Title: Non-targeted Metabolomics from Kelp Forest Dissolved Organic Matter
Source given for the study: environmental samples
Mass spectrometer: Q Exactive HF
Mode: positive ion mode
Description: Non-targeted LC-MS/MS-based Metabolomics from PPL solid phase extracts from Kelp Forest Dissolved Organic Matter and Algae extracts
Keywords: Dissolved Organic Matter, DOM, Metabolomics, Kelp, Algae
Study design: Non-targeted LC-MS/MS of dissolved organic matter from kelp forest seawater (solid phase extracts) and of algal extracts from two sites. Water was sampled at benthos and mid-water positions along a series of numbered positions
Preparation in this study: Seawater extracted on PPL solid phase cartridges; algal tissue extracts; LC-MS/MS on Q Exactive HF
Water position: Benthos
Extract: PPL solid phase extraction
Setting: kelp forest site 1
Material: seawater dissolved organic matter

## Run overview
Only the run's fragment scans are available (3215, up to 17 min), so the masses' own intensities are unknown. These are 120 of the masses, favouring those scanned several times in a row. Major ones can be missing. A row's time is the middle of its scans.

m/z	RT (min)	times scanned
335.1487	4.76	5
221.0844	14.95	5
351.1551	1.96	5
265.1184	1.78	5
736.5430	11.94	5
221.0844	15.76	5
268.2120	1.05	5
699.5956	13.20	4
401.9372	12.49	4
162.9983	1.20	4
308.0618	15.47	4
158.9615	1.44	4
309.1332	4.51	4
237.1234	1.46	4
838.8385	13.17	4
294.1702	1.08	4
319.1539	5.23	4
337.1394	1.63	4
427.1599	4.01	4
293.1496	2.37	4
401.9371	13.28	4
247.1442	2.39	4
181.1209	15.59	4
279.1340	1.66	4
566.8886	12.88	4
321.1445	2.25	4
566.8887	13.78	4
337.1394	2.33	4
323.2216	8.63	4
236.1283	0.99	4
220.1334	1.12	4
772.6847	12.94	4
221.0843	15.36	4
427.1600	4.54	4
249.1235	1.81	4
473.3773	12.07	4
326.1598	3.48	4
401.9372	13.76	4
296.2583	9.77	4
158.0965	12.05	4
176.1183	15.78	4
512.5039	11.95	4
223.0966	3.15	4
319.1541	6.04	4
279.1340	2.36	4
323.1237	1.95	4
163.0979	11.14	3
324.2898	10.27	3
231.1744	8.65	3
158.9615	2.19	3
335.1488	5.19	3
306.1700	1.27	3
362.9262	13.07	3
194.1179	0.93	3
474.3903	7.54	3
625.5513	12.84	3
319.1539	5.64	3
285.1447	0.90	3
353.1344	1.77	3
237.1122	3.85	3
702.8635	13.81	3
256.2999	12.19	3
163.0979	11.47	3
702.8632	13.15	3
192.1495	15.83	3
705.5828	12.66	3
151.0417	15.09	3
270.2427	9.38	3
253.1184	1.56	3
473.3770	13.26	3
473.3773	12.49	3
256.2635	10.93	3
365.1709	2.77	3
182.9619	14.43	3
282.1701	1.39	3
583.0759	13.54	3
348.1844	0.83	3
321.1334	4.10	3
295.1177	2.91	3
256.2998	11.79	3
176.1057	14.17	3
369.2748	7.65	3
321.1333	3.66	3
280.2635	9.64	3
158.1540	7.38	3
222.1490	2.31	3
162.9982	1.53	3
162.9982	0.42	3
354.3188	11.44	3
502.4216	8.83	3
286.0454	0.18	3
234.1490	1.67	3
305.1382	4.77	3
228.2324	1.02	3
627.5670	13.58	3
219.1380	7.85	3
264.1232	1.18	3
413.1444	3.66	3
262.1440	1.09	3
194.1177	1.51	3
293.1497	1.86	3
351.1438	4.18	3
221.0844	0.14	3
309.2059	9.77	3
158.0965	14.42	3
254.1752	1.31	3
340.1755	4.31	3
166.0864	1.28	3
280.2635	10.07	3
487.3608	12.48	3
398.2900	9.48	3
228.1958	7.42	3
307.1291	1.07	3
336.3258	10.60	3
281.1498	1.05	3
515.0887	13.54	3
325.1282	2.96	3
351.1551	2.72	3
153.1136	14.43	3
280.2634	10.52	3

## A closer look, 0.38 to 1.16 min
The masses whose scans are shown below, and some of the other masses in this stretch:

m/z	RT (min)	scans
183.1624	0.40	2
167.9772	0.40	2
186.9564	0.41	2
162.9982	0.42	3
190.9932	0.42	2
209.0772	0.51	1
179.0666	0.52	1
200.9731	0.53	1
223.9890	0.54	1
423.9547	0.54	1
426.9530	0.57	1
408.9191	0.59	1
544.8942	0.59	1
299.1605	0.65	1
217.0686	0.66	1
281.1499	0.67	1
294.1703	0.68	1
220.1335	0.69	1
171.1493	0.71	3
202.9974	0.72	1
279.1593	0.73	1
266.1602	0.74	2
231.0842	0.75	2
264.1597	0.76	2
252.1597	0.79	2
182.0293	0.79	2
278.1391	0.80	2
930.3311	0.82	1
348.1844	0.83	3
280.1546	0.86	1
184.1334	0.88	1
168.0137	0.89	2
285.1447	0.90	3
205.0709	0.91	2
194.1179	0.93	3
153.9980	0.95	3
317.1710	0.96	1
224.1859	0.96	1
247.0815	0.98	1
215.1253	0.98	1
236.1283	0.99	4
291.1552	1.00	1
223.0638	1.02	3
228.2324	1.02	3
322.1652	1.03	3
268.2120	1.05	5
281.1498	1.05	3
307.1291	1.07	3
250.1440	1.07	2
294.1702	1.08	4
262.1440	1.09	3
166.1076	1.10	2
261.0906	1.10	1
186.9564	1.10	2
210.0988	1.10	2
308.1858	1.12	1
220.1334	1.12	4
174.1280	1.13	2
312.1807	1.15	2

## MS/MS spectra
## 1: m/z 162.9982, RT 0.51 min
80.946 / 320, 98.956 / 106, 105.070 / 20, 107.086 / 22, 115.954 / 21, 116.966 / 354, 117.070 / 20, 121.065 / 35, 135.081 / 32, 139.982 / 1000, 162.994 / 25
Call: Likely inorganic or metal-containing ion.

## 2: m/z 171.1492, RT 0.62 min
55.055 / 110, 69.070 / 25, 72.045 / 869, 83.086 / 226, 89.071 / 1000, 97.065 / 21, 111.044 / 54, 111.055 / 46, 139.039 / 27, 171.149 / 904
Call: Likely formula C9H18N2O ([M+H]+, ion C9H19N2O+).
Peaks: m/z 55.055 C4H7+ | m/z 72.045 C3H6NO+ (C6H13N lost) | m/z 83.086 C6H11+ (C3H8N2O lost) | m/z 89.071 C3H9N2O+ (C6H10 lost) | m/z 171.149 C9H19N2O+ (precursor)
Structure candidates for C9H18N2O [M+H]+, most likely first: 3-Cyclohexyl-1,1-dimethylurea, CN(C)C(=O)NC1CCCCC1 0.14 | not listed 0.86

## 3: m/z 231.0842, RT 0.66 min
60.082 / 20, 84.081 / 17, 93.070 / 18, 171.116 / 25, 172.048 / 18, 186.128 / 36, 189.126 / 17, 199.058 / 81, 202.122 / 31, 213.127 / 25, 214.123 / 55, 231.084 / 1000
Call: Neutral losses: CH4O to 199.058. Small ions: 93.070 C7H9+, 84.081 C5H10N+. Often a marker: 84.081 (lysine or pipecolate immonium); isomers are possible.

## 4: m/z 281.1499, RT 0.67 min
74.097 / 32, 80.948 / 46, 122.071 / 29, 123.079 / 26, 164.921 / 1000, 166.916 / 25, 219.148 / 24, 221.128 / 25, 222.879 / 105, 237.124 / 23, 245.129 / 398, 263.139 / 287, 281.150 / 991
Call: The ion is C14H21N2O4+. A better scan would help confirm this.

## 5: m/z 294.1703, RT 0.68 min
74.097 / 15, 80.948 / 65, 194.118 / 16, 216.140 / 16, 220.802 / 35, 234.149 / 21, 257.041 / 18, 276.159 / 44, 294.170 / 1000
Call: Best ion formula, uncertain: C16H24NO4+.

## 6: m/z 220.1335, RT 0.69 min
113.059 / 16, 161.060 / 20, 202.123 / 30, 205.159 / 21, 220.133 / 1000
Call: Likely formula C13H17NO2 ([M+H]+, ion C13H18NO2+).
Peaks: m/z 161.060 C10H9O2+ (C3H9N lost) | m/z 202.123 C13H16NO+ (H2O lost) | m/z 220.133 C13H18NO2+ (precursor)

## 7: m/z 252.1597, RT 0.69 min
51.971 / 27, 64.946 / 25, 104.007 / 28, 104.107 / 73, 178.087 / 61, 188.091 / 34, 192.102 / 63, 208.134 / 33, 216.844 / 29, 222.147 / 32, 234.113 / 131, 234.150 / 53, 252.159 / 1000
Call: Best ion formula, uncertain: C14H22NO3+. Another ion of the same compound would help confirm this.

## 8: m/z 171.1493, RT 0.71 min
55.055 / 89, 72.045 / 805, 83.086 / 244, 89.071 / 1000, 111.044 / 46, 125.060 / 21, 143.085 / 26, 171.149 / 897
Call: Likely formula C9H18N2O ([M+H]+, ion C9H19N2O+).
Peaks: m/z 55.055 C4H7+ | m/z 72.045 C3H6NO+ (C6H13N lost) | m/z 83.086 C6H11+ (C3H8N2O lost) | m/z 89.071 C3H9N2O+ (C6H10 lost) | m/z 171.149 C9H19N2O+ (precursor)
Structure candidates for C9H18N2O [M+H]+, most likely first: 3-Cyclohexyl-1,1-dimethylurea, CN(C)C(=O)NC1CCCCC1 0.14 | not listed 0.86

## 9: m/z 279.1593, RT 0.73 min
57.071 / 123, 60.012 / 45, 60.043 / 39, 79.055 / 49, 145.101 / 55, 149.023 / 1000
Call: [M+H]+ of C16H22O4; a weak lead is Dibutyl phthalate, CCCCOC(=O)c1ccccc1C(=O)OCCCC or something close to it.
Peaks: m/z 57.071 C4H9+ | m/z 79.055 C6H7+ | m/z 145.101 C11H13+ | m/z 149.023 C8H5O3+

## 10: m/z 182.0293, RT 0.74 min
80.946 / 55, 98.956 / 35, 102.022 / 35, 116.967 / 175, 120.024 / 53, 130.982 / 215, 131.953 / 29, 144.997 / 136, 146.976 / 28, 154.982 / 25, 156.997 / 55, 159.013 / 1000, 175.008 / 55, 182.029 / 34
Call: Likely inorganic or metal-containing ion. A better scan would help confirm this.

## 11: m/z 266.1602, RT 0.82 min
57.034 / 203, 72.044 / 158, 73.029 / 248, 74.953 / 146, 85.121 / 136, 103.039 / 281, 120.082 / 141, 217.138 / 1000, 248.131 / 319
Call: Small ions: 103.039 C4H7O3+, 73.029 C3H5O2+, 72.044 C3H6NO+, 57.034 C3H5O+.

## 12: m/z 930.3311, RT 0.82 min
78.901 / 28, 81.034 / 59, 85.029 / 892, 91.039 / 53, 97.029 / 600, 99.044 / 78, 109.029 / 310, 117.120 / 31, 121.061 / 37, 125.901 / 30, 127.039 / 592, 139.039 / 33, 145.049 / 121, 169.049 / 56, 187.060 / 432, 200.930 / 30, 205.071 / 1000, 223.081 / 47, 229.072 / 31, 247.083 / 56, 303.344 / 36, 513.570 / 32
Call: Likely formula C34H56O28 ([M+NH4]+, ion C34H60NO28+).
Peaks: m/z 81.034 C5H5O+ | m/z 85.029 C4H5O2+ | m/z 91.039 C3H7O3+ | m/z 97.029 C5H5O2+ | m/z 99.044 C5H7O2+ | m/z 109.029 C6H5O2+ | m/z 127.039 C6H7O3+ | m/z 145.049 C6H9O4+ | m/z 169.049 C8H9O4+ | m/z 187.060 C8H11O5+ | m/z 205.071 C8H13O6+ | m/z 247.083 C10H15O7+

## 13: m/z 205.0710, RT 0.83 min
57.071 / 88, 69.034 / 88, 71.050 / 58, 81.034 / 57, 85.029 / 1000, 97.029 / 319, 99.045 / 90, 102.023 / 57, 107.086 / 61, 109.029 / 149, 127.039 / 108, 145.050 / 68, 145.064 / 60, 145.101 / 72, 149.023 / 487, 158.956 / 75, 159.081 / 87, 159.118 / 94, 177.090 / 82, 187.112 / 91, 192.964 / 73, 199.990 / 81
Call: Best ion formula, uncertain: C8H13O6+. This spectrum alone may not be enough to confirm it.
Peaks: m/z 57.071 C4H9+ | m/z 69.034 C4H5O+ | m/z 71.050 C4H7O+ | m/z 81.034 C5H5O+ | m/z 85.029 C4H5O2+ | m/z 97.029 C5H5O2+ | m/z 99.045 C5H7O2+ | m/z 109.029 C6H5O2+ | m/z 127.039 C6H7O3+ (C2H6O3 lost) | m/z 145.050 C6H9O4+ (C2H4O2 lost)

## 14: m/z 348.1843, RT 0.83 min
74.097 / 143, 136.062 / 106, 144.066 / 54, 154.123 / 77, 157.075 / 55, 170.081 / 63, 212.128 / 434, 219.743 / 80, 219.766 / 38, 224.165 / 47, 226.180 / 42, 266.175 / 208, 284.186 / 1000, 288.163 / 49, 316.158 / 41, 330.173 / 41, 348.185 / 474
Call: Small ions: 170.081 C8H12NO3+, 154.123 C9H16NO+, 144.066 C6H10NO3+, 136.062 C5H6N5+, 74.097 C4H12N+.

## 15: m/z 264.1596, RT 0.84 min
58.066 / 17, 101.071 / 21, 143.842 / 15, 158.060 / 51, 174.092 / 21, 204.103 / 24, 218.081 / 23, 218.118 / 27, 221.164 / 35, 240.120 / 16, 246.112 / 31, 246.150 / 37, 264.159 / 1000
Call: Likely formula C15H21NO3 ([M+H]+, ion C15H22NO3+).

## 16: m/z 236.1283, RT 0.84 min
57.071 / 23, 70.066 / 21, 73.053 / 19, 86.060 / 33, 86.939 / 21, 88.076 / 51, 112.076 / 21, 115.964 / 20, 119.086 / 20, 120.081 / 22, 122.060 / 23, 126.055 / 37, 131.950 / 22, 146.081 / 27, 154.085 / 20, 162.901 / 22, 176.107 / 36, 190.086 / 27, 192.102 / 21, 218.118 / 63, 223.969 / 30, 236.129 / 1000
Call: The ion is C13H18NO3+.
Peaks: m/z 57.071 C4H9+ | m/z 70.066 C4H8N+ | m/z 86.060 C4H8NO+ | m/z 88.076 C4H10NO+ | m/z 112.076 C6H10NO+ | m/z 119.086 C9H11+ | m/z 120.081 C8H10N+ | m/z 122.060 C7H8NO+ | m/z 126.055 C6H8NO2+ | m/z 146.081 C6H12NO3+ (C7H6 lost) | m/z 176.107 C11H14NO+ (C2H4O2 lost) | m/z 192.102 C11H14NO2+ (C2H4O lost) | m/z 218.118 C13H16NO2+ (H2O lost) | m/z 236.129 C13H18NO3+ (precursor)

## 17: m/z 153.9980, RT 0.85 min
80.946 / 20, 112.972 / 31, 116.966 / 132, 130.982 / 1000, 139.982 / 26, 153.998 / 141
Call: Likely inorganic or metal-containing ion.

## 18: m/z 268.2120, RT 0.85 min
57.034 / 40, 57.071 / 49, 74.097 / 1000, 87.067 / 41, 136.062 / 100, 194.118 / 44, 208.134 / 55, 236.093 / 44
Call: Best ion formula, uncertain: C12H30NO5+.
Peaks: m/z 57.071 C4H9+

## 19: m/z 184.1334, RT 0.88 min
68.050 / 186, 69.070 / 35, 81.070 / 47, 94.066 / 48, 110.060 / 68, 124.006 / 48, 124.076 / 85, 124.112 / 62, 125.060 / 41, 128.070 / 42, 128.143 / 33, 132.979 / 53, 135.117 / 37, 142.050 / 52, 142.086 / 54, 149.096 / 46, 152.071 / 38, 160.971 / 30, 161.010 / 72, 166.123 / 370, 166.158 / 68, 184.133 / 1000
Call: The ion is C10H18NO2+.
Peaks: m/z 68.050 C4H6N+ | m/z 69.070 C5H9+ | m/z 81.070 C6H9+ | m/z 94.066 C6H8N+ (C4H10O2 lost) | m/z 110.060 C6H8NO+ (C4H10O lost) | m/z 124.076 C7H10NO+ (C3H8O lost) | m/z 124.112 C8H14N+ (C2H4O2 lost) | m/z 125.060 C7H9O2+ (C3H9N lost) | m/z 128.070 C6H10NO2+ (C4H8 lost) | m/z 128.143 C8H18N+ (C2O2 lost) | m/z 142.086 C7H12NO2+ (C3H6 lost) | m/z 149.096 C10H13O+ (H2O + NH3 lost) | m/z 166.123 C10H16NO+ (H2O lost) | m/z 184.133 C10H18NO2+ (precursor)

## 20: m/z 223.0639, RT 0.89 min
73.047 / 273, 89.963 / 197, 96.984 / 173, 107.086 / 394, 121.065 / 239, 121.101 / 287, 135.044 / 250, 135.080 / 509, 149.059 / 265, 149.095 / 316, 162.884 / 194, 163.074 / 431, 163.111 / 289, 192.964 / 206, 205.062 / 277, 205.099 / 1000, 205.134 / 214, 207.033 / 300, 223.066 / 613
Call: Small ions: 121.065 C8H9O+, 107.086 C8H11+.

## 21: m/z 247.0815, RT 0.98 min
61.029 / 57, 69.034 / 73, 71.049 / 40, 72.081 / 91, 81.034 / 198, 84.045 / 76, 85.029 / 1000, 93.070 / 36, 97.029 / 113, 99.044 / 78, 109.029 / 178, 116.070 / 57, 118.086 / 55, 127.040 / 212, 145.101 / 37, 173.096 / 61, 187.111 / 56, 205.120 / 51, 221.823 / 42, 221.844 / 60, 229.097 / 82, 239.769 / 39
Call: Likely formula C10H14O7 ([M+H]+, ion C10H15O7+).
Peaks: m/z 61.029 C2H5O2+ | m/z 69.034 C4H5O+ | m/z 71.049 C4H7O+ | m/z 81.034 C5H5O+ | m/z 85.029 C4H5O2+ | m/z 97.029 C5H5O2+ | m/z 99.044 C5H7O2+ | m/z 109.029 C6H5O2+ | m/z 127.040 C6H7O3+
Structure candidates for C10H14O7 [M+H]+, most likely first: CC(=O)OC1CC2OC1(O)C(OC(C)=O)C2O 0.14 | CC(=O)OC1C(O)C2OC1C(OC(C)=O)C2O 0.13 | CC(=O)OC1C(O)C2OC1C(O)C2OC(C)=O 0.12 | not listed 0.61

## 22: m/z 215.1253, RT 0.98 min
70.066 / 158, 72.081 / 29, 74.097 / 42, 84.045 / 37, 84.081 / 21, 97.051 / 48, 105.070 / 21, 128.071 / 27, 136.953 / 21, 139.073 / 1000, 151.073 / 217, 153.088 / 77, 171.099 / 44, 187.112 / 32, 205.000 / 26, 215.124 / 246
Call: [M+H]+ of C7H14N6O2; a weak lead is 2-N,4-N-bis(methoxymethyl)-1,3,5-triazine-2,4,6-triamine, COCNc1nc(N)nc(NCOC)n1 or something close to it.
Peaks: m/z 70.066 C4H8N+ | m/z 74.097 C4H12N+ | m/z 215.124 C7H15N6O2+ (precursor)

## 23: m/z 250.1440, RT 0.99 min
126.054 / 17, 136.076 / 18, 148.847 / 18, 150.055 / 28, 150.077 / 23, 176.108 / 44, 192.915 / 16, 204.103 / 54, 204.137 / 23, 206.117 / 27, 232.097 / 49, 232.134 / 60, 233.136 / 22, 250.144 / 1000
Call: The ion is C14H20NO3+.
Peaks: m/z 126.054 C6H8NO2+ | m/z 136.076 C8H10NO+ | m/z 150.055 C8H8NO2+ | m/z 176.108 C11H14NO+ (C3H6O2 lost) | m/z 204.103 C12H14NO2+ (C2H6O lost) | m/z 206.117 C12H16NO2+ (C2H4O lost) | m/z 232.134 C14H18NO2+ (H2O lost) | m/z 250.144 C14H20NO3+ (precursor)

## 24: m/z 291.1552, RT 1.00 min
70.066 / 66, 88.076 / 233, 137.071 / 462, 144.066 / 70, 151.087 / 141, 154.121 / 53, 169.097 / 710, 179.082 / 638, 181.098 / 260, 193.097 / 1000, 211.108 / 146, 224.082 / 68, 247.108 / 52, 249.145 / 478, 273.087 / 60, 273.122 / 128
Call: Likely formula C12H22N2O6 ([M+H]+, ion C12H23N2O6+).
Peaks: m/z 70.066 C4H8N+ | m/z 88.076 C4H10NO+ | m/z 137.071 C7H9N2O+ | m/z 144.066 C6H10NO3+ | m/z 151.087 C8H11N2O+ | m/z 169.097 C8H13N2O2+ | m/z 179.082 C9H11N2O2+ | m/z 181.098 C9H13N2O2+ | m/z 193.097 C10H13N2O2+ | m/z 211.108 C10H15N2O3+ | m/z 249.145 C10H21N2O5+ (C2H2O lost) | m/z 273.122 C12H19NO6+•

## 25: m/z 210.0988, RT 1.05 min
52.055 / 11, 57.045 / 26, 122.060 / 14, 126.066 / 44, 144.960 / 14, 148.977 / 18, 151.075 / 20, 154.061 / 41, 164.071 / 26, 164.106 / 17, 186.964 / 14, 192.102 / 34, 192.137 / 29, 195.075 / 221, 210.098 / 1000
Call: Likely formula C8H11N5O2 ([M+H]+, ion C8H12N5O2+).
Peaks: m/z 57.045 C2H5N2+ | m/z 126.066 C5H8N3O+ (C3H4N2O lost) | m/z 154.061 C6H8N3O2+ (C2H4N2 lost) | m/z 164.071 C7H8N4O+• | m/z 195.075 C7H9N5O2+• | m/z 210.098 C8H12N5O2+ (precursor)
Structure candidates for C8H11N5O2 [M+H]+, most likely first: 8-hydroxy-6-imino-1,3,9-trimethylpurin-2-one, Cn1c(=N)c2nc(O)n(C)c2n(C)c1=O 0.08 | 2-amino-6-methoxy-7,9-dimethylpurin-8-one, COc1nc(N)nc2c1n(C)c(=O)n2C 0.06 | 8-Aminocaffeine, Cn1c(=O)c2c(nc(N)n2C)n(C)c1=O 0.04 | Cn1c(=O)c2c(nc(O)n2C)n(C)c1=N (in silico) 0.03 | not listed 0.79

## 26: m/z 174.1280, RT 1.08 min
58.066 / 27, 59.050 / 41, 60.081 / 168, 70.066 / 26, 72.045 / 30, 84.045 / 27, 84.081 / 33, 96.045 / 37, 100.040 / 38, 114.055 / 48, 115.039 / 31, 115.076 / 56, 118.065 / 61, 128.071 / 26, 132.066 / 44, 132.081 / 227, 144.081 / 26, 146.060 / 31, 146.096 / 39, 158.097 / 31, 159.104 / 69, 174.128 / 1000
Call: The ion is C12H16N+.
Peaks: m/z 58.066 C3H8N+ | m/z 60.081 C3H10N+ | m/z 70.066 C4H8N+ | m/z 84.081 C5H10N+ (C7H6 lost) | m/z 118.065 C8H8N+ (C4H8 lost) | m/z 132.081 C9H10N+ (C3H6 lost) | m/z 144.081 C10H10N+ (C2H6 lost) | m/z 146.096 C10H12N+ (C2H4 lost) | m/z 158.097 C11H12N+ (CH4 lost) | m/z 159.104 C11H13N+• | m/z 174.128 C12H16N+ (precursor)

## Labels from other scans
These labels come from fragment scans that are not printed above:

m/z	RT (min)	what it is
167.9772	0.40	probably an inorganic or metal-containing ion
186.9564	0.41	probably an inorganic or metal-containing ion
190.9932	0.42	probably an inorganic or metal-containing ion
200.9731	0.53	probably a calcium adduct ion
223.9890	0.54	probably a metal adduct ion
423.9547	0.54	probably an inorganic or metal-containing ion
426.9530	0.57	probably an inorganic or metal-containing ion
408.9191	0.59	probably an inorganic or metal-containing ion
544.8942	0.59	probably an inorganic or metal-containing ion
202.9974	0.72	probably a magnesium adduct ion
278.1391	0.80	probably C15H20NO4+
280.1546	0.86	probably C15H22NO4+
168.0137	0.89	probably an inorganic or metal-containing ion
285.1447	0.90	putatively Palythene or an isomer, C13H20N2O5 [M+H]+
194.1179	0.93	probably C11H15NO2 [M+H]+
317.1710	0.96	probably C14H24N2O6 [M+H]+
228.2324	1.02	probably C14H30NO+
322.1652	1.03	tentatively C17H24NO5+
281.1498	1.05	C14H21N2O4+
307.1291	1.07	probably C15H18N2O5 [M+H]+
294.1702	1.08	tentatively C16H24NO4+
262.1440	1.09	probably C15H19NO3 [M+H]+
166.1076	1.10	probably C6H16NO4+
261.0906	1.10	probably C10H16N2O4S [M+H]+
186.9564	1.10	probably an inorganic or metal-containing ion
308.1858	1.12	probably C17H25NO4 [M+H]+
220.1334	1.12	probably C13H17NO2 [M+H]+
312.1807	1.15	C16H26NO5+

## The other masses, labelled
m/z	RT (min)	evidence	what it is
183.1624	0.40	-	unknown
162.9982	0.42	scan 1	probably an inorganic or metal-containing ion
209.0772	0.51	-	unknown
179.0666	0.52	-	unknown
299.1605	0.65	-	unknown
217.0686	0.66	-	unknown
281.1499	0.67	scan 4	probably C14H21N2O4+
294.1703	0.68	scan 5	tentatively C16H24NO4+
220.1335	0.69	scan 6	probably C13H17NO2 [M+H]+
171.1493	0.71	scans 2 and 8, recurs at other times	probably C9H18N2O [M+H]+ (perhaps background, or a peak's tail)
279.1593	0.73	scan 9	tentatively Dibutyl phthalate or an isomer, C16H22O4 [M+H]+, usually a lab contaminant
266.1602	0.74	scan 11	unknown
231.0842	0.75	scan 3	unknown
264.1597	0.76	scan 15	probably C15H21NO3 [M+H]+
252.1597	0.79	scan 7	tentatively C14H22NO3+
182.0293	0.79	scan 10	probably an inorganic or metal-containing ion
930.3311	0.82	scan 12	probably C34H56O28 [M+NH4]+
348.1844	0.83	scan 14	unknown
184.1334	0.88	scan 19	C10H18NO2+
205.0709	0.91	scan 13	tentatively C8H13O6+
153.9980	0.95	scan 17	probably an inorganic or metal-containing ion
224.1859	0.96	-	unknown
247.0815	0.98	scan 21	probably C10H14O7 [M+H]+
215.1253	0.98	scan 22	tentatively 2-N,4-N-bis(methoxymethyl)-1,3,5-triazine-2,4,6-triamine or an isomer, C7H14N6O2 [M+H]+, usually a lab contaminant
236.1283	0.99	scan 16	C13H18NO3+
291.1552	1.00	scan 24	probably C12H22N2O6 [M+H]+
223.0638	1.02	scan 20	unknown
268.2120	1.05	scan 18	tentatively C12H30NO5+
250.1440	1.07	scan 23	C14H20NO3+
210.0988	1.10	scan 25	probably C8H11N5O2 [M+H]+
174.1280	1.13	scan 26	C12H16N+